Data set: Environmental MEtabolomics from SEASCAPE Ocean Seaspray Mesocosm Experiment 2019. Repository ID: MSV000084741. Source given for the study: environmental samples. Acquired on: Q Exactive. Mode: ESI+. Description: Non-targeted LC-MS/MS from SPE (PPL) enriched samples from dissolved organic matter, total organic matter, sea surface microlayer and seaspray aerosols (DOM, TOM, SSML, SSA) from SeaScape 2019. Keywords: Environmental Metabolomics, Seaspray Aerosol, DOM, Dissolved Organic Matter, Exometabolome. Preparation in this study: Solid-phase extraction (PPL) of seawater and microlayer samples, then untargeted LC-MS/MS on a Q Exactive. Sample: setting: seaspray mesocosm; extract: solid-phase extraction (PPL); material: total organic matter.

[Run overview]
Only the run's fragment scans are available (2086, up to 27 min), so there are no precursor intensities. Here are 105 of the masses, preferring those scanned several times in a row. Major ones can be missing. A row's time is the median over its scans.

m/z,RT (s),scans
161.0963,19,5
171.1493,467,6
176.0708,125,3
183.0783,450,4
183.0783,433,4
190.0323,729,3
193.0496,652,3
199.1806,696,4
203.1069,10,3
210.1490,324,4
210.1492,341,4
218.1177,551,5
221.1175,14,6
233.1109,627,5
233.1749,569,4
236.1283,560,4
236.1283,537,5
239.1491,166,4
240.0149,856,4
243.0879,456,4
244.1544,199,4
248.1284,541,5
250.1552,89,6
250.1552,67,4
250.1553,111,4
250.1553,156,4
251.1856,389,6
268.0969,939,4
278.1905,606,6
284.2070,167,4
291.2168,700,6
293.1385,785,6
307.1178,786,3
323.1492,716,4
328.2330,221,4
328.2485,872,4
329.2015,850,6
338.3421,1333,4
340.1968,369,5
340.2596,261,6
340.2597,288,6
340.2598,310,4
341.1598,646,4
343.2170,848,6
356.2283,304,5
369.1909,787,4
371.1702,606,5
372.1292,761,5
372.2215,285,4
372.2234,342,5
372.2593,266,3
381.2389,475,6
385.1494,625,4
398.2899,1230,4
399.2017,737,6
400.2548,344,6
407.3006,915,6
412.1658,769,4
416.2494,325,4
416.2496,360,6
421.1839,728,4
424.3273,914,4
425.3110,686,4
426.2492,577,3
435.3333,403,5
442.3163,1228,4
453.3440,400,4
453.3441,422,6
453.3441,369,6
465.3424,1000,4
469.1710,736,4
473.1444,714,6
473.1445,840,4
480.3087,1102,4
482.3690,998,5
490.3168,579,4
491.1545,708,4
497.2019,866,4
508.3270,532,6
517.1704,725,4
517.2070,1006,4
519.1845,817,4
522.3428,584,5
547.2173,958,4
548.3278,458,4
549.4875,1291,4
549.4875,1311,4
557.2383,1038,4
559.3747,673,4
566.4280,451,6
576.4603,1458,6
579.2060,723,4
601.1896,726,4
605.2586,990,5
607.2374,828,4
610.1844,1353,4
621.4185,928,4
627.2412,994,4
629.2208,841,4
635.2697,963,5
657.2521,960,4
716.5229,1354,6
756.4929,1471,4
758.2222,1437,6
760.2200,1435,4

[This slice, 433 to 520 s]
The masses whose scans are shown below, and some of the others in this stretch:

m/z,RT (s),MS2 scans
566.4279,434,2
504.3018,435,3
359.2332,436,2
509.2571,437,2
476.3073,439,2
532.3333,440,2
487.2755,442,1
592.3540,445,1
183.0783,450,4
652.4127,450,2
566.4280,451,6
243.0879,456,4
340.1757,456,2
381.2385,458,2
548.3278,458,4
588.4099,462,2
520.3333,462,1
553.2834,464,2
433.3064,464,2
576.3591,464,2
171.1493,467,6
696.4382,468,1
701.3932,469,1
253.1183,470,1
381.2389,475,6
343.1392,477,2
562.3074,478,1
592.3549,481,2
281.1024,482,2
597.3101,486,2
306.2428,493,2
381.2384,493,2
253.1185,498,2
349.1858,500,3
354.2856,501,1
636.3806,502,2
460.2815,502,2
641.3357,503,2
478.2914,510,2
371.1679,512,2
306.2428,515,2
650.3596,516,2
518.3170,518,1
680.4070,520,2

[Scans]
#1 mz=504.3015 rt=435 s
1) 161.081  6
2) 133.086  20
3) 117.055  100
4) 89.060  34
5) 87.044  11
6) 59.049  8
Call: Likely COC(=O)COCCOCCOCCOCCOCCOCCOCCOCCOCCO (C21H42O12, [M+NH4]+).
Peak assignments:
- m/z 59.049 C3H7O+
- m/z 87.044 C4H7O2+
- m/z 89.060 C4H9O2+ (piece *CCOCCO)
- m/z 117.055 C5H9O3+
- m/z 133.086 C6H13O3+ (piece *CCOCCOCCO)
- m/z 161.081 C7H13O4+
Chance of each structure for C21H42O12 [M+NH4]+:
- COC(=O)COCCOCCOCCOCCOCCOCCOCCOCCOCCO: 79%
- something else: 21%

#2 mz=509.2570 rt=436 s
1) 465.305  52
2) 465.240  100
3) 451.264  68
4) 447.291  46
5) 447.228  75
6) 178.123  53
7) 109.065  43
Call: Elutes with scan 1, and the two masses fit one molecule, C21H42O12, as [M+NH4]+ there and [M+Na]+ here. The ion is then C21H42NaO12+.

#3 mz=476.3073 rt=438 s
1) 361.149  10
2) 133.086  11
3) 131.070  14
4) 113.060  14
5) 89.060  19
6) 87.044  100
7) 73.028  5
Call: Likely decaethylene glycol, OCCOCCOCCOCCOCCOCCOCCOCCOCCOCCO (C20H42O11, [M+NH4]+).
Peak assignments:
- m/z 73.028 C3H5O2+
- m/z 87.044 C4H7O2+
- m/z 89.060 C4H9O2+ (piece *CCOCCO)
- m/z 113.060 C6H9O2+
- m/z 131.070 C6H11O3+
- m/z 133.086 C6H13O3+ (piece *CCOCCOCCO)
Chance of each structure for C20H42O11 [M+NH4]+:
- decaethylene glycol, OCCOCCOCCOCCOCCOCCOCCOCCOCCOCCO: 71%
- COC(COCCOCCOCCOCCOCCOCCOCCOCCO)OC: 3%
- something else: 26%

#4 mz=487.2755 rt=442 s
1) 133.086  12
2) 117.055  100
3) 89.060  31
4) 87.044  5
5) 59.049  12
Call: Tentatively COC(=O)COCCOCCOCCOCCOCCOCCOCCOCCOCCO (C21H42O12, [M+H]+).
Peak assignments:
- m/z 59.049 C3H7O+
- m/z 87.044 C4H7O2+
- m/z 89.060 C4H9O2+
- m/z 117.055 C5H9O3+
- m/z 133.086 C6H13O3+
Chance of each structure for C21H42O12 [M+H]+:
- COC(=O)COCCOCCOCCOCCOCCOCCOCCOCCOCCO: 63%
- O=C(O)CCOCCOCCOCCOCCOCCOCCOCCOCCOCCO: 7%
- something else: 30%

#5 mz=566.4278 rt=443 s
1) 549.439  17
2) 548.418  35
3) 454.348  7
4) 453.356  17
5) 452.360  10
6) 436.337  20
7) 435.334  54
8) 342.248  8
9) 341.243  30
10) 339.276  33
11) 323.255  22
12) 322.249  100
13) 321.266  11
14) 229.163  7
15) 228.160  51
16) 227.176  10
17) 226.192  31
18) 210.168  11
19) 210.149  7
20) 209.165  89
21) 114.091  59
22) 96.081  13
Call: Tentative composition C30H56N5O5+.
Peak assignments:
- m/z 96.081 C6H10N+
- m/z 114.091 C6H12NO+
- m/z 209.165 C12H21N2O+
- m/z 210.149 C12H20NO2+
- m/z 226.192 C12H24N3O+
- m/z 227.176 C12H23N2O2+
- m/z 228.160 C12H22NO3+
- m/z 321.266 C18H33N4O+
- m/z 322.249 C18H32N3O2+
- m/z 339.276 C18H35N4O2+
- m/z 341.243 C18H33N2O4+
- m/z 435.334 C24H43N4O3+
- m/z 452.360 C24H46N5O3+
- m/z 548.418 C30H54N5O4+ (loss of H2O)
Chance of each structure for C30H55N5O5 [M+H]+:
- O=C1CCCCCNC(=O)CCCCCNC(=O)CCCCCNC(=O)CCCCCNC(=O)CCCCCN1: 11%
- N#CCCCCCNC(=O)CCCCCNC(=O)CCCCCNC(=O)CCCCCNC(=O)CCCCCO (in silico): 7%
- something else: 82%

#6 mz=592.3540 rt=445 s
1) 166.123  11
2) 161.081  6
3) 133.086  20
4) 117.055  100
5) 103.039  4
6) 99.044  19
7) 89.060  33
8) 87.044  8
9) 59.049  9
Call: Likely COC(=O)COCCOCCOCCOCCOCCOCCOCCOCCOCCOCCOCCO (C25H50O14, [M+NH4]+). Class: Carboxylic acids and derivatives.
Peak assignments:
- m/z 59.049 C3H7O+
- m/z 87.044 C4H7O2+
- m/z 89.060 C4H9O2+ (piece *CCOCCO)
- m/z 99.044 C5H7O2+
- m/z 117.055 C5H9O3+
- m/z 133.086 C6H13O3+ (piece *CCOCCOCCO)
- m/z 161.081 C7H13O4+
- m/z 166.123 C10H16NO+
Chance of each structure for C25H50O14 [M+NH4]+:
- COC(=O)COCCOCCOCCOCCOCCOCCOCCOCCOCCOCCOCCO: 72%
- something else: 28%

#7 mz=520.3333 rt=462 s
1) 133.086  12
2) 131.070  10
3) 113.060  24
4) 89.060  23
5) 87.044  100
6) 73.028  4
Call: Likely undecaethylene glycol, OCCOCCOCCOCCOCCOCCOCCOCCOCCOCCOCCO (C22H46O12, [M+NH4]+). Class: Organooxygen compounds.
Peak assignments:
- m/z 87.044 C4H7O2+
- m/z 89.060 C4H9O2+ (piece *CCOCCO)
- m/z 113.060 C6H9O2+
- m/z 131.070 C6H11O3+
- m/z 133.086 C6H13O3+ (piece *CCOCCOCCO)
Chance of each structure for C22H46O12 [M+NH4]+:
- undecaethylene glycol, OCCOCCOCCOCCOCCOCCOCCOCCOCCOCCOCCO: 71%
- something else: 29%

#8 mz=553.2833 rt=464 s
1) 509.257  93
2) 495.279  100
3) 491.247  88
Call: Tentatively COC(=O)COCCOCCOCCOCCOCCOCCOCCOCCOCCOCCO (C23H46O13, [M+Na]+). Class: Carboxylic acids and derivatives. Another ion of the same compound would help confirm this.
Peak assignments:
- m/z 491.247 C21H40NaO11+ (loss of C2H6O2)
- m/z 509.257 C21H42NaO12+ (loss of C2H4O)

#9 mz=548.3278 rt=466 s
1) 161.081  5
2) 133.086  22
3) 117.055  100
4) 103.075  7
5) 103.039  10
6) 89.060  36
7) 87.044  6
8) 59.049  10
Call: Likely COC(=O)COCCOCCOCCOCCOCCOCCOCCOCCOCCOCCO (C23H46O13, [M+NH4]+). Class: Carboxylic acids and derivatives.
Peak assignments:
- m/z 59.049 C3H7O+
- m/z 87.044 C4H7O2+
- m/z 89.060 C4H9O2+ (piece *CCOCCO)
- m/z 103.039 C4H7O3+
- m/z 103.075 C5H11O2+
- m/z 117.055 C5H9O3+
- m/z 133.086 C6H13O3+ (piece *CCOCCOCCO)
- m/z 161.081 C7H13O4+
Chance of each structure for C23H46O13 [M+NH4]+:
- COC(=O)COCCOCCOCCOCCOCCOCCOCCOCCOCCOCCO: 72%
- O=C(O)CCOCCOCCOCCOCCOCCOCCOCCOCCOCCOCCO: 4%
- something else: 24%

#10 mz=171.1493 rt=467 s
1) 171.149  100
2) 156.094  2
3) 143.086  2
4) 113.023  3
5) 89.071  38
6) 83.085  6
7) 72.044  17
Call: C9H19N2O+; most likely C9H18N2O as [M+H]+. No structure assigned.
Peak assignments:
- m/z 72.044 C3H6NO+ (loss of C6H13N)
- m/z 83.085 C6H11+ (loss of C3H8N2O)
- m/z 89.071 C3H9N2O+ (loss of C6H10)
- m/z 171.149 C9H19N2O+ (precursor)
Chance of each structure for C9H18N2O [M+H]+:
- 3-Cyclohexyl-1,1-dimethylurea, CN(C)C(=O)NC1CCCCC1: 27%
- something else: 73%

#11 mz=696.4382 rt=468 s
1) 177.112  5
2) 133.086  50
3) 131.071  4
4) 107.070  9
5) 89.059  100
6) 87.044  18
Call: Likely HO-PEG15-OH, OCCOCCOCCOCCOCCOCCOCCOCCOCCOCCOCCOCCOCCOCCOCCO (C30H62O16, [M+NH4]+).
Peak assignments:
- m/z 87.044 C4H7O2+
- m/z 89.059 C4H9O2+ (piece *CCOCCO)
- m/z 107.070 C4H11O3+ (piece *OCCOCCO)
- m/z 131.071 C6H11O3+
- m/z 133.086 C6H13O3+ (piece *CCOCCOCCO)
- m/z 177.112 C8H17O4+ (piece *CCOCCOCCOCCO)
Chance of each structure for C30H62O16 [M+NH4]+:
- HO-PEG15-OH, OCCOCCOCCOCCOCCOCCOCCOCCOCCOCCOCCOCCOCCOCCOCCO: 89%
- something else: 11%

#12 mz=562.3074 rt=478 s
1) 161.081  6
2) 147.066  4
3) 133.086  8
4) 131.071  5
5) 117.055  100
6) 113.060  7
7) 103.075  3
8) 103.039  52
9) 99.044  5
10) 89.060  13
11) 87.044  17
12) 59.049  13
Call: Tentatively COC(=O)COCCOCCOCCOCCOCCOCCOCCOCCOCCOCC(=O)O (C23H44O14, [M+NH4]+). Class: Carboxylic acids and derivatives.
Peak assignments:
- m/z 59.049 C3H7O+
- m/z 87.044 C4H7O2+
- m/z 89.060 C4H9O2+
- m/z 99.044 C5H7O2+
- m/z 103.039 C4H7O3+
- m/z 113.060 C6H9O2+
- m/z 117.055 C5H9O3+
- m/z 131.071 C6H11O3+
- m/z 133.086 C6H13O3+
- m/z 147.066 C6H11O4+
- m/z 161.081 C7H13O4+
Chance of each structure for C23H44O14 [M+NH4]+:
- COC(=O)COCCOCCOCCOCCOCCOCCOCCOCCOCCOCC(=O)O: 63%
- something else: 37%

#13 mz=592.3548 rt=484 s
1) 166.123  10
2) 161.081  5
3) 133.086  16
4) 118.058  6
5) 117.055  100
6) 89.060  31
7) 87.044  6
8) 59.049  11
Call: Likely COC(=O)COCCOCCOCCOCCOCCOCCOCCOCCOCCOCCOCCO (C25H50O14, [M+NH4]+). Class: Carboxylic acids and derivatives.
Peak assignments:
- m/z 59.049 C3H7O+
- m/z 87.044 C4H7O2+
- m/z 89.060 C4H9O2+ (piece *CCOCCO)
- m/z 117.055 C5H9O3+
- m/z 133.086 C6H13O3+ (piece *CCOCCOCCO)
- m/z 161.081 C7H13O4+
- m/z 166.123 C10H16NO+
Chance of each structure for C25H50O14 [M+NH4]+:
- COC(=O)COCCOCCOCCOCCOCCOCCOCCOCCOCCOCCOCCO: 72%
- something else: 28%

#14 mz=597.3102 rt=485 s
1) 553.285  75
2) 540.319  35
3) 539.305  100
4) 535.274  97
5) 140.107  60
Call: Elutes with scan 13, and the two masses fit one molecule, C25H50O14, as [M+NH4]+ there and [M+Na]+ here. Tentatively COC(=O)COCCOCCOCCOCCOCCOCCOCCOCCOCCOCCOCCO (C25H50O14, [M+Na]+). Class: Carboxylic acids and derivatives. Another ion of the same compound would help confirm this.

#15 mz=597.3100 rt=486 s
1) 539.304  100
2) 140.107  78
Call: Elutes with scan 13, and the two masses fit one molecule, C25H50O14, as [M+NH4]+ there and [M+Na]+ here. Tentatively COC(=O)COCCOCCOCCOCCOCCOCCOCCOCCOCCOCCOCCO (C25H50O14, [M+Na]+). Class: Carboxylic acids and derivatives. Another ion of the same compound would help confirm this.
Peak assignments:
- m/z 539.304 C23H48NaO12+ (loss of C2H2O2)

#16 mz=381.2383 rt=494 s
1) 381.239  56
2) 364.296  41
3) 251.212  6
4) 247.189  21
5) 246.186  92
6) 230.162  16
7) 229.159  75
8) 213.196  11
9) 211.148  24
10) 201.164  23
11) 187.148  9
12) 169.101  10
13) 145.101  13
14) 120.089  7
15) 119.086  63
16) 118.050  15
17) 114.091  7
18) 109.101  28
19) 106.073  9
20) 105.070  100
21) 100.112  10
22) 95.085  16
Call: Low-mass fragments fit 169.101 C13H13+, 145.101 C11H13+, 119.086 C9H11+, 118.050 C4H8NO3+, 114.091 C6H12NO+, 109.101 C8H13+, 105.070 C8H9+, 100.112 C6H14N+, 95.085 C7H11+. Formula candidates: C20H33N2O5+ 0.31.

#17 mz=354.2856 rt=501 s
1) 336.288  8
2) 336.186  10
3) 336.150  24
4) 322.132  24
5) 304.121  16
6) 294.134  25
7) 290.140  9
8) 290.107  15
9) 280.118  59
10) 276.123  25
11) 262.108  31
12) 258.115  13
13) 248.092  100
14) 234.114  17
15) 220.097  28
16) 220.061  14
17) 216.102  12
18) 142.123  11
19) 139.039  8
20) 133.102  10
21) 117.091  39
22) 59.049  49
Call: C17H40NO6+; most likely C17H36O6 as [M+NH4]+. No structure assigned. Some main peaks are unassigned, so the spectrum may be mixed.

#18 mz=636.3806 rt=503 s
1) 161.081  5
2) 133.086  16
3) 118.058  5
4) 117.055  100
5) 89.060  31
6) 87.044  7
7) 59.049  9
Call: Likely COC(=O)COCCOCCOCCOCCOCCOCCOCCOCCOCCOCCOCCOCCO (C27H54O15, [M+NH4]+). Class: Carboxylic acids and derivatives.
Peak assignments:
- m/z 59.049 C3H7O+
- m/z 87.044 C4H7O2+
- m/z 89.060 C4H9O2+ (piece *CCOCCO)
- m/z 117.055 C5H9O3+
- m/z 133.086 C6H13O3+ (piece *CCOCCOCCO)
- m/z 161.081 C7H13O4+
Chance of each structure for C27H54O15 [M+NH4]+:
- COC(=O)COCCOCCOCCOCCOCCOCCOCCOCCOCCOCCOCCOCCO: 74%
- O=C(O)CCOCCOCCOCCOCCOCCOCCOCCOCCOCCOCCOCCOCCO: 6%
- something else: 20%

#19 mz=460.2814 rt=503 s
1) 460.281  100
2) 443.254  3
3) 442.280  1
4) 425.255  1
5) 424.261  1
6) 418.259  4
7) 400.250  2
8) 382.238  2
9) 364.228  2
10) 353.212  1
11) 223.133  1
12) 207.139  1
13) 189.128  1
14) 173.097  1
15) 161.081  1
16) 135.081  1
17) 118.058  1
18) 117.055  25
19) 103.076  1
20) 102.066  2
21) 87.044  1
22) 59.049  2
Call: Ion formula C25H38N3O5+; adduct and structure open.
Peak assignments:
- m/z 59.049 C3H7O+
- m/z 87.044 C4H7O2+
- m/z 102.066 C3H8N3O+
- m/z 117.055 C5H9O3+
- m/z 135.081 C9H11O+
- m/z 161.081 C7H13O4+
- m/z 173.097 C12H13O+
- m/z 207.139 C13H19O2+
- m/z 223.133 C13H19O3+
- m/z 364.228 C24H30NO2+
- m/z 382.238 C24H32NO3+ (loss of CH6N2O2)
- m/z 418.259 C24H36NO5+ (loss of CH2N2)
- m/z 443.254 C25H35N2O5+ (loss of NH3)
- m/z 460.281 C25H38N3O5+ (precursor)

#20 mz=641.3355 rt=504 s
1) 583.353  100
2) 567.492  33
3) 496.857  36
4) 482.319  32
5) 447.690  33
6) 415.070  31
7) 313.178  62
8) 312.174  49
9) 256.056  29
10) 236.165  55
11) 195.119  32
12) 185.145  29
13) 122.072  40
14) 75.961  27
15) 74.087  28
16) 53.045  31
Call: Elutes with scan 18, and together they fit one molecule, C27H54O15, as [M+NH4]+ there and [M+Na]+ here. The ion is then C27H54NaO15+.

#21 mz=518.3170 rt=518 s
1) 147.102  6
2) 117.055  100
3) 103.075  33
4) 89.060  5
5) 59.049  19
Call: Tentatively COCCOCCOCCOCCOCCOCCOCCOCCOCCOCC(=O)OC (C22H44O12, [M+NH4]+). Class: Carboxylic acids and derivatives.
Peak assignments:
- m/z 59.049 C3H7O+
- m/z 89.060 C4H9O2+
- m/z 103.075 C5H11O2+
- m/z 117.055 C5H9O3+
- m/z 147.102 C7H15O3+
Chance of each structure for C22H44O12 [M+NH4]+:
- COCCOCCOCCOCCOCCOCCOCCOCCOCCOCC(=O)OC: 64%
- COCCOCCOCCOCCOCCOCCOCCOCCOCCOCCC(=O)O: 14%
- something else: 22%

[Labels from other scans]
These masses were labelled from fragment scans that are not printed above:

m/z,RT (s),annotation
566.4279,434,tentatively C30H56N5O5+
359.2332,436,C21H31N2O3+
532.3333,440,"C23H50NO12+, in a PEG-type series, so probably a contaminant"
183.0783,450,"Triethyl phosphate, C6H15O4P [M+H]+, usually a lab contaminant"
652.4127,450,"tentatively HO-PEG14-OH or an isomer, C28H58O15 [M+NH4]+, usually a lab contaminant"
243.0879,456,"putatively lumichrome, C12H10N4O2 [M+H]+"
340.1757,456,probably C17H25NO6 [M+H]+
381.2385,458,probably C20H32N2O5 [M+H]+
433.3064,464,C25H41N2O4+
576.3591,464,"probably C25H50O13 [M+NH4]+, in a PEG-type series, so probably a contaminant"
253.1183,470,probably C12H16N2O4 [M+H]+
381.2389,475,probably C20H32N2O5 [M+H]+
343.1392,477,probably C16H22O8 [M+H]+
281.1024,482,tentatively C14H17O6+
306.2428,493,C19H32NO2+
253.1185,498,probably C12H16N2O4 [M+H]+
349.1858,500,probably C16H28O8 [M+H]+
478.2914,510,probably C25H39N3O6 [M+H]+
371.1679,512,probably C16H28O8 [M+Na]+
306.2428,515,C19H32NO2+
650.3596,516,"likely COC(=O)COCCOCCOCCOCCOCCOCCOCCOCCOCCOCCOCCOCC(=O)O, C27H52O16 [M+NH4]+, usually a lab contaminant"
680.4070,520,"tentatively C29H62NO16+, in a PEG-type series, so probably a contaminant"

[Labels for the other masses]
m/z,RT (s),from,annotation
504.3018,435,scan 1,"likely COC(=O)COCCOCCOCCOCCOCCOCCOCCOCCOCCO, C21H42O12 [M+NH4]+, usually a lab contaminant"
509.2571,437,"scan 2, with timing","probably [M+Na]+ of the molecule that gives 504.3018 (likely COC(=O)COCCOCCOCCOCCOCCOCCOCCOCCOCCO), usually a lab contaminant"
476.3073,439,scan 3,"likely decaethylene glycol, C20H42O11 [M+NH4]+, usually a lab contaminant"
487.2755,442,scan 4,"tentatively COC(=O)COCCOCCOCCOCCOCCOCCOCCOCCOCCO, C21H42O12 [M+H]+, usually a lab contaminant"
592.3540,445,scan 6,"likely COC(=O)COCCOCCOCCOCCOCCOCCOCCOCCOCCOCCOCCO, C25H50O14 [M+NH4]+, usually a lab contaminant"
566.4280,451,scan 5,tentatively C30H56N5O5+
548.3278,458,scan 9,"likely COC(=O)COCCOCCOCCOCCOCCOCCOCCOCCOCCOCCO, C23H46O13 [M+NH4]+, usually a lab contaminant"
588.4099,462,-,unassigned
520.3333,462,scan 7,"likely undecaethylene glycol, C22H46O12 [M+NH4]+, usually a lab contaminant"
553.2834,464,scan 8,"tentatively COC(=O)COCCOCCOCCOCCOCCOCCOCCOCCOCCOCCO, C23H46O13 [M+Na]+, usually a lab contaminant"
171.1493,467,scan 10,probably C9H18N2O [M+H]+
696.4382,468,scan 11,"likely HO-PEG15-OH, C30H62O16 [M+NH4]+, usually a lab contaminant"
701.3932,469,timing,"probably [M+Na]+ of the molecule that gives 696.4382 (likely HO-PEG15-OH), usually a lab contaminant"
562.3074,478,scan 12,"tentatively COC(=O)COCCOCCOCCOCCOCCOCCOCCOCCOCCOCC(=O)O, C23H44O14 [M+NH4]+, usually a lab contaminant"
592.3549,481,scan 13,"likely COC(=O)COCCOCCOCCOCCOCCOCCOCCOCCOCCOCCOCCO, C25H50O14 [M+NH4]+, usually a lab contaminant"
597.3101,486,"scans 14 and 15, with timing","probably [M+Na]+ of the molecule that gives 592.3549 (likely COC(=O)COCCOCCOCCOCCOCCOCCOCCOCCOCCOCCOCCO), usually a lab contaminant"
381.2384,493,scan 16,unassigned
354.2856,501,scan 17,probably C17H36O6 [M+NH4]+ (the spectrum may be mixed)
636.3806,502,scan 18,"likely COC(=O)COCCOCCOCCOCCOCCOCCOCCOCCOCCOCCOCCOCCO, C27H54O15 [M+NH4]+, usually a lab contaminant"
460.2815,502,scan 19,C25H38N3O5+
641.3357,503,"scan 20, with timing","probably [M+Na]+ of the molecule that gives 636.3806 (C27H54O15), usually a lab contaminant"
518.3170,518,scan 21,"tentatively COCCOCCOCCOCCOCCOCCOCCOCCOCCOCC(=O)OC, C22H44O12 [M+NH4]+, usually a lab contaminant"

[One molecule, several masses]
- At 435 s, 2 masses probably come from one molecule, likely COC(=O)COCCOCCOCCOCCOCCOCCOCCOCCOCCO (C21H42O12), usually a lab contaminant: 504.3018 [M+NH4]+ and 509.2571 [M+Na]+.
- At 468 s, 2 masses probably come from one molecule, likely HO-PEG15-OH (C30H62O16), usually a lab contaminant: 696.4382 [M+NH4]+ and 701.3932 [M+Na]+.
- At 481 s, 2 masses probably come from one molecule, likely COC(=O)COCCOCCOCCOCCOCCOCCOCCOCCOCCOCCOCCO (C25H50O14), usually a lab contaminant: 592.3549 [M+NH4]+ and 597.3101 [M+Na]+.
- At 502 s, 2 masses probably come from one molecule, likely COC(=O)COCCOCCOCCOCCOCCOCCOCCOCCOCCOCCOCCOCCO (C27H54O15), usually a lab contaminant: 636.3806 [M+NH4]+ and 641.3357 [M+Na]+.